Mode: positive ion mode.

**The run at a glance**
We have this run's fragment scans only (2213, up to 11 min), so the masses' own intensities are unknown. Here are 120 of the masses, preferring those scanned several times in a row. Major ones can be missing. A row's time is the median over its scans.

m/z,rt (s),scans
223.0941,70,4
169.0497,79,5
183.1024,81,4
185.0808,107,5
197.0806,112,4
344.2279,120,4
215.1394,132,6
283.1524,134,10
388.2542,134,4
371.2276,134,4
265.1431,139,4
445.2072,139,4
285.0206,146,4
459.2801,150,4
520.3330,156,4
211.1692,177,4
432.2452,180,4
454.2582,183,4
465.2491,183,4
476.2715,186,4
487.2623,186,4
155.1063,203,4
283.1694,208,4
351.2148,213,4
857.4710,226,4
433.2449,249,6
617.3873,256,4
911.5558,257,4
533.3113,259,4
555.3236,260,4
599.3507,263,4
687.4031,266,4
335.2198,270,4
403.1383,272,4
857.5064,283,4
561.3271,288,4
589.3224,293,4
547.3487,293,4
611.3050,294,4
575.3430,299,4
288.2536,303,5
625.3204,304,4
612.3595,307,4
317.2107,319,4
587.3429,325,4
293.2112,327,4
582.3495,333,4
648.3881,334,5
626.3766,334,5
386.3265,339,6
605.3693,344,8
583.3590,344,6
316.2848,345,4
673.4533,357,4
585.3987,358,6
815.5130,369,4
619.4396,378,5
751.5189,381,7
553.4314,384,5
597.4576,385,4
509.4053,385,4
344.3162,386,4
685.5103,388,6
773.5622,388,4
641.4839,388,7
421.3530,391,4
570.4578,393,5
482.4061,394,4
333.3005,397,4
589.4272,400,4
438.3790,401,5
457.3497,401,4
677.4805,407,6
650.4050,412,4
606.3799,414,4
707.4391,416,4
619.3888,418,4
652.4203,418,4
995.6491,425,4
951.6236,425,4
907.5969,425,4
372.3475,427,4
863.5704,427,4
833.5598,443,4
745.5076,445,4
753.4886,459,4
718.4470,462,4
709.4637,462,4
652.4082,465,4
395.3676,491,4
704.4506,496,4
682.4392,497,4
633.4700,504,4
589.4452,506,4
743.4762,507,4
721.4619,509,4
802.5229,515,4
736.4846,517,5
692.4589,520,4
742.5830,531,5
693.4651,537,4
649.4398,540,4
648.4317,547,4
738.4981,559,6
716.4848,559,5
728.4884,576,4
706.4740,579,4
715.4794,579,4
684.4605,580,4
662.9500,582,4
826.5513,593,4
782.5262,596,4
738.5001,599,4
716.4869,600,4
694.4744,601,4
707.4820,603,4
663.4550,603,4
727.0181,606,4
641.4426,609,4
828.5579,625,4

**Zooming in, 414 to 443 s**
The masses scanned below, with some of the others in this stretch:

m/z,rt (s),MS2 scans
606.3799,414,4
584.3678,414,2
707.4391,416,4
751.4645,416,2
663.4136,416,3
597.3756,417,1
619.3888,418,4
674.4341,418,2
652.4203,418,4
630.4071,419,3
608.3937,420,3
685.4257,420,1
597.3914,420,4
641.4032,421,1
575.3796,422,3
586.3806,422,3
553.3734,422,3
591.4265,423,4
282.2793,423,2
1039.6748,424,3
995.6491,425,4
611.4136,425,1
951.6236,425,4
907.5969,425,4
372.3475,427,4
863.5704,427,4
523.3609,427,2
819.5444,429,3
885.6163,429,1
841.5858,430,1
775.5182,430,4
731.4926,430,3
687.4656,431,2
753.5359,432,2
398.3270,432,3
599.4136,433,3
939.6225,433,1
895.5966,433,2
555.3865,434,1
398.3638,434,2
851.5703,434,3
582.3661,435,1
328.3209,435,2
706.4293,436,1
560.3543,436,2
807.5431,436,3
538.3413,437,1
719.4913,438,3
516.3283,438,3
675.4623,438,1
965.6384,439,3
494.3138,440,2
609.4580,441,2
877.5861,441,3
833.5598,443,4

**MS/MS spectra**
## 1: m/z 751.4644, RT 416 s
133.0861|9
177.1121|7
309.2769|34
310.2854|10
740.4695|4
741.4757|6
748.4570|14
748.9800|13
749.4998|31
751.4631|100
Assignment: Low-mass fragments fit 133.0861 C6H13O3+. No formula scored well. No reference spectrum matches.

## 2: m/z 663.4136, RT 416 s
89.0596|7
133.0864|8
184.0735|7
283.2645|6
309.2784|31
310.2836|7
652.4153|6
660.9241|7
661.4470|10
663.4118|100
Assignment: Low-mass fragments fit 133.0864 C6H13O3+, 89.0596 C4H9O2+. No formula scored well. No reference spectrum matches.

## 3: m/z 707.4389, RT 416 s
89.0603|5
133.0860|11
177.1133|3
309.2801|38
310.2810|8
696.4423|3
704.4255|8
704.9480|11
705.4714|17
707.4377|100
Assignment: Low-mass fragments fit 133.0860 C6H13O3+, 89.0603 C4H9O2+. No formula scored well. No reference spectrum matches.

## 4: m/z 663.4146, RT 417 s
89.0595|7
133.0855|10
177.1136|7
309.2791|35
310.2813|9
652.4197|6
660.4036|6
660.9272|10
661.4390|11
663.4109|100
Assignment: Low-mass fragments fit 133.0855 C6H13O3+, 89.0595 C4H9O2+. No formula scored well. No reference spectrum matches.

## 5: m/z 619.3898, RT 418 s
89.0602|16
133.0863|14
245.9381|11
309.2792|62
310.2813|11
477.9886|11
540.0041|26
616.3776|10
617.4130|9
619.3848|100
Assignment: Low-mass fragments fit 133.0863 C6H13O3+, 89.0602 C4H9O2+. No formula scored well. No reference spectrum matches.

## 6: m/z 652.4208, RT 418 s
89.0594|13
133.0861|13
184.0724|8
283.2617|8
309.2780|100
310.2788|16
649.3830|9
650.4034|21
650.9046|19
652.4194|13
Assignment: Low-mass fragments fit 133.0861 C6H13O3+, 89.0594 C4H9O2+. No formula scored well. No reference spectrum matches.

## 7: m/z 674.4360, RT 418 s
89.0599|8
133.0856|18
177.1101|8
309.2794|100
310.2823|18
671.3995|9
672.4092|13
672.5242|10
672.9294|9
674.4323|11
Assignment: Low-mass fragments fit 133.0856 C6H13O3+, 89.0599 C4H9O2+. No formula scored well. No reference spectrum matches.

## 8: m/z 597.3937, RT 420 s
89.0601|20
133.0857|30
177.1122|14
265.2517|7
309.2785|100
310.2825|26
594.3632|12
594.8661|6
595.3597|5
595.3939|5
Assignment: Low-mass fragments fit 133.0857 C6H13O3+, 89.0601 C4H9O2+. No formula scored well. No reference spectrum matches.

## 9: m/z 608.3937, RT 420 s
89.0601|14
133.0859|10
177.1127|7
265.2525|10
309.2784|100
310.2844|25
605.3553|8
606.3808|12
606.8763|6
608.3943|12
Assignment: Low-mass fragments fit 133.0859 C6H13O3+, 89.0601 C4H9O2+. No formula scored well. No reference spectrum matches.

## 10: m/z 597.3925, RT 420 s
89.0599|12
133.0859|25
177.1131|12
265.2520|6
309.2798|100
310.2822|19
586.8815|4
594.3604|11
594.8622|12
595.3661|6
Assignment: Low-mass fragments fit 133.0859 C6H13O3+, 89.0599 C4H9O2+. No formula scored well. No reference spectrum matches.

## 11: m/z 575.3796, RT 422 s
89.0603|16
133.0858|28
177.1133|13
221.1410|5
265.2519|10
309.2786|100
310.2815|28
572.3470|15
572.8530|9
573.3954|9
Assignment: Low-mass fragments fit 133.0858 C6H13O3+, 89.0603 C4H9O2+. No formula scored well. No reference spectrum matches.

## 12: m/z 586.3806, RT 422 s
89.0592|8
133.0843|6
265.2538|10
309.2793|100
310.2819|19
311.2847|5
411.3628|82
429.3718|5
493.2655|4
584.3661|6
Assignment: Ion formula probably C27H56NO12+. The call may need more than this one scan.

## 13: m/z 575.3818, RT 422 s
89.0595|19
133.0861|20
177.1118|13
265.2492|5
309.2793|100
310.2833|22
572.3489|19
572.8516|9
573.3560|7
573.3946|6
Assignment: Low-mass fragments fit 133.0861 C6H13O3+, 89.0595 C4H9O2+. No formula scored well. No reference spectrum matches.

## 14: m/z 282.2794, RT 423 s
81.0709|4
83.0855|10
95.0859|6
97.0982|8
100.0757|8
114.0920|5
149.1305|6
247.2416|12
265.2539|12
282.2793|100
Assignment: C18H36NO+; most likely C18H35NO as [M+H]+. No structure assigned.

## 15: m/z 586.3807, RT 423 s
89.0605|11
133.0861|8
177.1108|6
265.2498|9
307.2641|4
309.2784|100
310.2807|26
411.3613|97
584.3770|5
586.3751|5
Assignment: Ion formula probably C27H56NO12+. The call may need more than this one scan.

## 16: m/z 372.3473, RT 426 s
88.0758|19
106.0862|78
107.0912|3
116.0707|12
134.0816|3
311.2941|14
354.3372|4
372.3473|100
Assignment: [M+H]+ of C22H45NO3; probably N,N-bis(2-hydroxyethyl)octadecanamide, CCCCCCCCCCCCCCCCCC(=O)N(CCO)CCO or a near isomer. Estimated probability 0.76. Class: Fatty Acyls.
Peak assignments: 88.0758: C4H10NO+; 106.0862: C4H12NO2+; 116.0707: C5H10NO2+; 311.2941: C20H39O2+ loss of C2H7NO; 354.3372: C22H44NO2+ loss of H2O; 372.3473: C22H46NO3+ (precursor)

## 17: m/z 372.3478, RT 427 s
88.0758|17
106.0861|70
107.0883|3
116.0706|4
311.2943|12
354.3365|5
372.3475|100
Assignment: [M+H]+ of C22H45NO3; probably N,N-bis(2-hydroxyethyl)octadecanamide, CCCCCCCCCCCCCCCCCC(=O)N(CCO)CCO or a near isomer. Estimated probability 0.77.
Peak assignments: 88.0758: C4H10NO+; 106.0861: C4H12NO2+; 116.0706: C5H10NO2+; 311.2943: C20H39O2+ loss of C2H7NO; 354.3365: C22H44NO2+ loss of H2O; 372.3475: C22H46NO3+ (precursor)

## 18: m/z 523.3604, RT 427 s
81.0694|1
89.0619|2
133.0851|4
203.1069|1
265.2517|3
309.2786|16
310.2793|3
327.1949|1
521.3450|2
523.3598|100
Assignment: Low-mass fragments fit 81.0694 C6H9+. Ranked ion formulas (unconfirmed): C28H52NaO7+ 0.10. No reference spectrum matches.

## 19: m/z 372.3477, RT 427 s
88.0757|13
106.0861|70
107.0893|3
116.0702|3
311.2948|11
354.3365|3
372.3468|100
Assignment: [M+H]+ of C22H45NO3; probably N,N-bis(2-hydroxyethyl)octadecanamide, CCCCCCCCCCCCCCCCCC(=O)N(CCO)CCO or a near isomer. Estimated probability 0.77.
Peak assignments: 88.0757: C4H10NO+; 106.0861: C4H12NO2+; 116.0702: C5H10NO2+; 311.2948: C20H39O2+ loss of C2H7NO; 354.3365: C22H44NO2+ loss of H2O; 372.3468: C22H46NO3+ (precursor)

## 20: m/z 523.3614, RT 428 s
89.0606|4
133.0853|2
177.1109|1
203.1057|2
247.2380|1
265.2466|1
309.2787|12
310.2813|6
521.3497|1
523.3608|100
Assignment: Ion formula probably C28H52NaO7+. The call may need more than this one scan. Estimated probability 0.59.
Peak assignments: 203.1057: C13H15O2+; 309.2787: C20H37O2+; 523.3608: C28H52NaO7+ (precursor)

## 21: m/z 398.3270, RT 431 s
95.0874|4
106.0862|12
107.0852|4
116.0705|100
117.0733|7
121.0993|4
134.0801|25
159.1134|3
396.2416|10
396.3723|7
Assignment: Ranked ion formulas (unconfirmed): C23H44NO4+ 0.59. Top candidate: [M+H]+ of C23H43NO4. Assuming C23H44NO4+: assigned product ions: 134.0801 C5H12NO3+, 116.0705 C5H10NO2+, 106.0862 C4H12NO2+. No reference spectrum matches.

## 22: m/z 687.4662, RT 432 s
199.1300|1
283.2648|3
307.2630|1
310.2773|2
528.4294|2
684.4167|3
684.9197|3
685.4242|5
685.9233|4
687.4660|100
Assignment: No formula scored well. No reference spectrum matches.

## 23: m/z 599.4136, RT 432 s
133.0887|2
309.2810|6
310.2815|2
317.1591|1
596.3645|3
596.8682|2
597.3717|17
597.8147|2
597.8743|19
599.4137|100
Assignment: No formula scored well. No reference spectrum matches.

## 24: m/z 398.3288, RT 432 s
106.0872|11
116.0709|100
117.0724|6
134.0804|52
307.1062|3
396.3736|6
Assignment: Low-mass fragments fit 134.0804 C5H12NO3+, 116.0709 C5H10NO2+. No formula scored well. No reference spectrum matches.

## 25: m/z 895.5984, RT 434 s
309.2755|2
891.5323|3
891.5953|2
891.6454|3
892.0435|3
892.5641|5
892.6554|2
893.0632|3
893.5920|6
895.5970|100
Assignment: Ion formula probably C44H88NaO16+. This ion alone may not settle the call.

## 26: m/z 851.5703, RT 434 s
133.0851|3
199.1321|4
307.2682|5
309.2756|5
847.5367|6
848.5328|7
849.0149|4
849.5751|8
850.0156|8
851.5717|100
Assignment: Ion formula probably C42H84NaO15+. This ion alone may not settle the call.

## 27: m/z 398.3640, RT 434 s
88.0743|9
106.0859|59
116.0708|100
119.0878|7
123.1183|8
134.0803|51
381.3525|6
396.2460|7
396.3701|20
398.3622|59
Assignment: Ion formula probably C24H48NO3+. Estimated probability 0.80.
Peak assignments: 106.0859: C4H12NO2+; 116.0708: C5H10NO2+; 134.0803: C5H12NO3+; 398.3622: C24H48NO3+ (precursor)

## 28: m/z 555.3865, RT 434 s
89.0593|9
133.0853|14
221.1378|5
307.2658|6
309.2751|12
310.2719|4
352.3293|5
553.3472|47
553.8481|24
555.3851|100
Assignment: Low-mass fragments fit 89.0593 C4H9O2+. No formula scored well. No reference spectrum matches.

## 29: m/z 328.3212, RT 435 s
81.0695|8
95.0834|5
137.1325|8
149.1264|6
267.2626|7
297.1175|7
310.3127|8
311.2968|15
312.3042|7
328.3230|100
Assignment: Low-mass fragments fit 81.0695 C6H9+. No formula scored well. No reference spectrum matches.

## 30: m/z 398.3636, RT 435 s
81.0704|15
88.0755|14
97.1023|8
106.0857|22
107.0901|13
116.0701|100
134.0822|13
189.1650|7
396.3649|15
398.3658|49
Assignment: Ion formula probably C24H48NO3+. Estimated probability 0.56.
Peak assignments: 81.0704: C6H9+; 88.0755: C4H10NO+; 106.0857: C4H12NO2+; 116.0701: C5H10NO2+; 398.3658: C24H48NO3+ (precursor)

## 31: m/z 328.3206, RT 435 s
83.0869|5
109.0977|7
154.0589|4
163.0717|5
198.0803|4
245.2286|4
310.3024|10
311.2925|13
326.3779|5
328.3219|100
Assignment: Composition C20H42NO2+; not identified further.

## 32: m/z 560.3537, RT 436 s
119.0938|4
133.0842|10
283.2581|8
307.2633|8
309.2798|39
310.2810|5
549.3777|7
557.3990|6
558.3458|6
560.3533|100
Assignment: No formula scored well. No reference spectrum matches.

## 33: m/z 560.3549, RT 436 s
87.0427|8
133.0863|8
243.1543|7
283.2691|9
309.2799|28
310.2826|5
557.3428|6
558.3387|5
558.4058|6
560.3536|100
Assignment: Low-mass fragments fit 133.0863 C6H13O3+. No formula scored well. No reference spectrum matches.

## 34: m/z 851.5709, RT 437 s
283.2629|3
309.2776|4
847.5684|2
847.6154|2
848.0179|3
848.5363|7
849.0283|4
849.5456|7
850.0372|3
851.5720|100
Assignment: Ion formula probably C42H84NaO15+. This ion alone may not settle the call.

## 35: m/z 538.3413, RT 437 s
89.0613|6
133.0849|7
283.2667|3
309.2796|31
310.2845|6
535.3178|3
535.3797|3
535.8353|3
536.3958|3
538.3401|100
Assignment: No formula scored well. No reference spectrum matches.

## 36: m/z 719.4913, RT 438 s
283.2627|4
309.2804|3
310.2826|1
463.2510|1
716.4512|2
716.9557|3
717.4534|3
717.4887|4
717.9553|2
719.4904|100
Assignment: Ion formula probably C36H72NaO12+. This scan alone may not settle the call.

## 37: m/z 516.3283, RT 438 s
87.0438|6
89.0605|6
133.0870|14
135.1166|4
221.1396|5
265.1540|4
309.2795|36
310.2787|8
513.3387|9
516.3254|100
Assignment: Low-mass fragments fit 135.1166 C10H15+, 87.0438 C4H7O2+. No formula scored well. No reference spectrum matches.

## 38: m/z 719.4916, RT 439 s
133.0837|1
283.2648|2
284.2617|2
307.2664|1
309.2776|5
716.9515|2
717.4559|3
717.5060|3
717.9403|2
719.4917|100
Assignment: Ion formula probably C36H72NaO12+. This scan alone may not settle the call.

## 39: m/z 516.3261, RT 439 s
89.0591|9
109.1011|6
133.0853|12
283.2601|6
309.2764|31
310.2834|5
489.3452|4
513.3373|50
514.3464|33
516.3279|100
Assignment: Low-mass fragments fit 109.1011 C8H13+, 89.0591 C4H9O2+. No formula scored well. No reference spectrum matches.

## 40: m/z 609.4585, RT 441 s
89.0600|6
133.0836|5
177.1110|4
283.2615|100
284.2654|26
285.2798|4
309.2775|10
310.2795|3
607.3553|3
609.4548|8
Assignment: Ion formula probably C32H65O10+. This scan alone may not settle the call. Estimated probability 0.81.
Peak assignments: 89.0600: C4H9O2+; 283.2615: C18H35O2+; 309.2775: C20H37O2+; 609.4548: C32H65O10+ (precursor)
Candidates for C32H64O10 [M+H]+, with the chance of each: CCCCCCCCCCCCCCCC(=O)OCCOCCOCCOCCOCCOCCOCCOCCO: 0.15; something else: 0.85

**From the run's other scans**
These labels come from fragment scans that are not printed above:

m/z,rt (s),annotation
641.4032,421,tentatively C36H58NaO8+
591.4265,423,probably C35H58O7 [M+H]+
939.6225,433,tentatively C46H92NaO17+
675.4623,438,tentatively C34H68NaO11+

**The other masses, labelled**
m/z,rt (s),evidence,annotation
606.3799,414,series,"likely a PEG-type polymer or detergent, one of a series 44.026 Da apart in neutral mass"
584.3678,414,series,"likely a PEG-type polymer or detergent, one of a series 44.026 Da apart in neutral mass"
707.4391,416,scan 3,no label
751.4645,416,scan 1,no label
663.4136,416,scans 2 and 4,no label
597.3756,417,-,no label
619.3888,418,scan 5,no label
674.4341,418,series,"likely a PEG-type polymer or detergent, one of a series 44.026 Da apart in neutral mass"
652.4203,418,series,"likely a PEG-type polymer or detergent, one of a series 44.026 Da apart in neutral mass"
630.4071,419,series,"likely a PEG-type polymer or detergent, one of a series 44.026 Da apart in neutral mass"
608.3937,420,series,"likely a PEG-type polymer or detergent, one of a series 44.026 Da apart in neutral mass"
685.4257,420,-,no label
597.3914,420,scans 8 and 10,no label
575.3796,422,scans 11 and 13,no label
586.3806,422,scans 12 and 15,"tentatively C27H56NO12+, in a PEG-type series, so probably a contaminant"
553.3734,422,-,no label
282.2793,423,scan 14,probably C18H35NO [M+H]+
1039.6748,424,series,"likely a PEG-type polymer or detergent, one of a series 44.026 Da apart in neutral mass"
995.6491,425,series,"likely a PEG-type polymer or detergent, one of a series 44.026 Da apart in neutral mass"
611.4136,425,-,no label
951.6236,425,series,"likely a PEG-type polymer or detergent, one of a series 44.026 Da apart in neutral mass"
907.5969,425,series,"likely a PEG-type polymer or detergent, one of a series 44.026 Da apart in neutral mass"
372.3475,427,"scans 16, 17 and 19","likely N,N-bis(2-hydroxyethyl)octadecanamide or an isomer, C22H45NO3 [M+H]+, usually a lab contaminant"
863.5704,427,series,"likely a PEG-type polymer or detergent, one of a series 44.026 Da apart in neutral mass"
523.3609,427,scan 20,tentatively C28H52NaO7+
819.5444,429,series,"likely a PEG-type polymer or detergent, one of a series 44.026 Da apart in neutral mass"
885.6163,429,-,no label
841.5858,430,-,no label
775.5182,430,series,"likely a PEG-type polymer or detergent, one of a series 44.026 Da apart in neutral mass"
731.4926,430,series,"likely a PEG-type polymer or detergent, one of a series 44.026 Da apart in neutral mass"
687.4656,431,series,"likely a PEG-type polymer or detergent, one of a series 44.026 Da apart in neutral mass"
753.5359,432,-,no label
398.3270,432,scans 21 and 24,no label
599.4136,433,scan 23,no label
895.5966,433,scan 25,tentatively C44H88NaO16+
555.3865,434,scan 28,no label
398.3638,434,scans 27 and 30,tentatively C24H48NO3+
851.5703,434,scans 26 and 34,tentatively C42H84NaO15+
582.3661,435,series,"likely a PEG-type polymer or detergent, one of a series 44.026 Da apart in neutral mass"
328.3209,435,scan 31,probably C20H42NO2+
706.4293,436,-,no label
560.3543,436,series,"likely a PEG-type polymer or detergent, one of a series 44.026 Da apart in neutral mass"
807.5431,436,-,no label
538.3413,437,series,"likely a PEG-type polymer or detergent, one of a series 44.026 Da apart in neutral mass"
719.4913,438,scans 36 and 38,tentatively C36H72NaO12+
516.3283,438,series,"likely a PEG-type polymer or detergent, one of a series 44.026 Da apart in neutral mass"
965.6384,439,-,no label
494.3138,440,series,"likely a PEG-type polymer or detergent, one of a series 44.026 Da apart in neutral mass"
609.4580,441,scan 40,tentatively C32H65O10+
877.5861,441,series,"likely a PEG-type polymer or detergent, one of a series 44.026 Da apart in neutral mass"
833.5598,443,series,"likely a PEG-type polymer or detergent, one of a series 44.026 Da apart in neutral mass"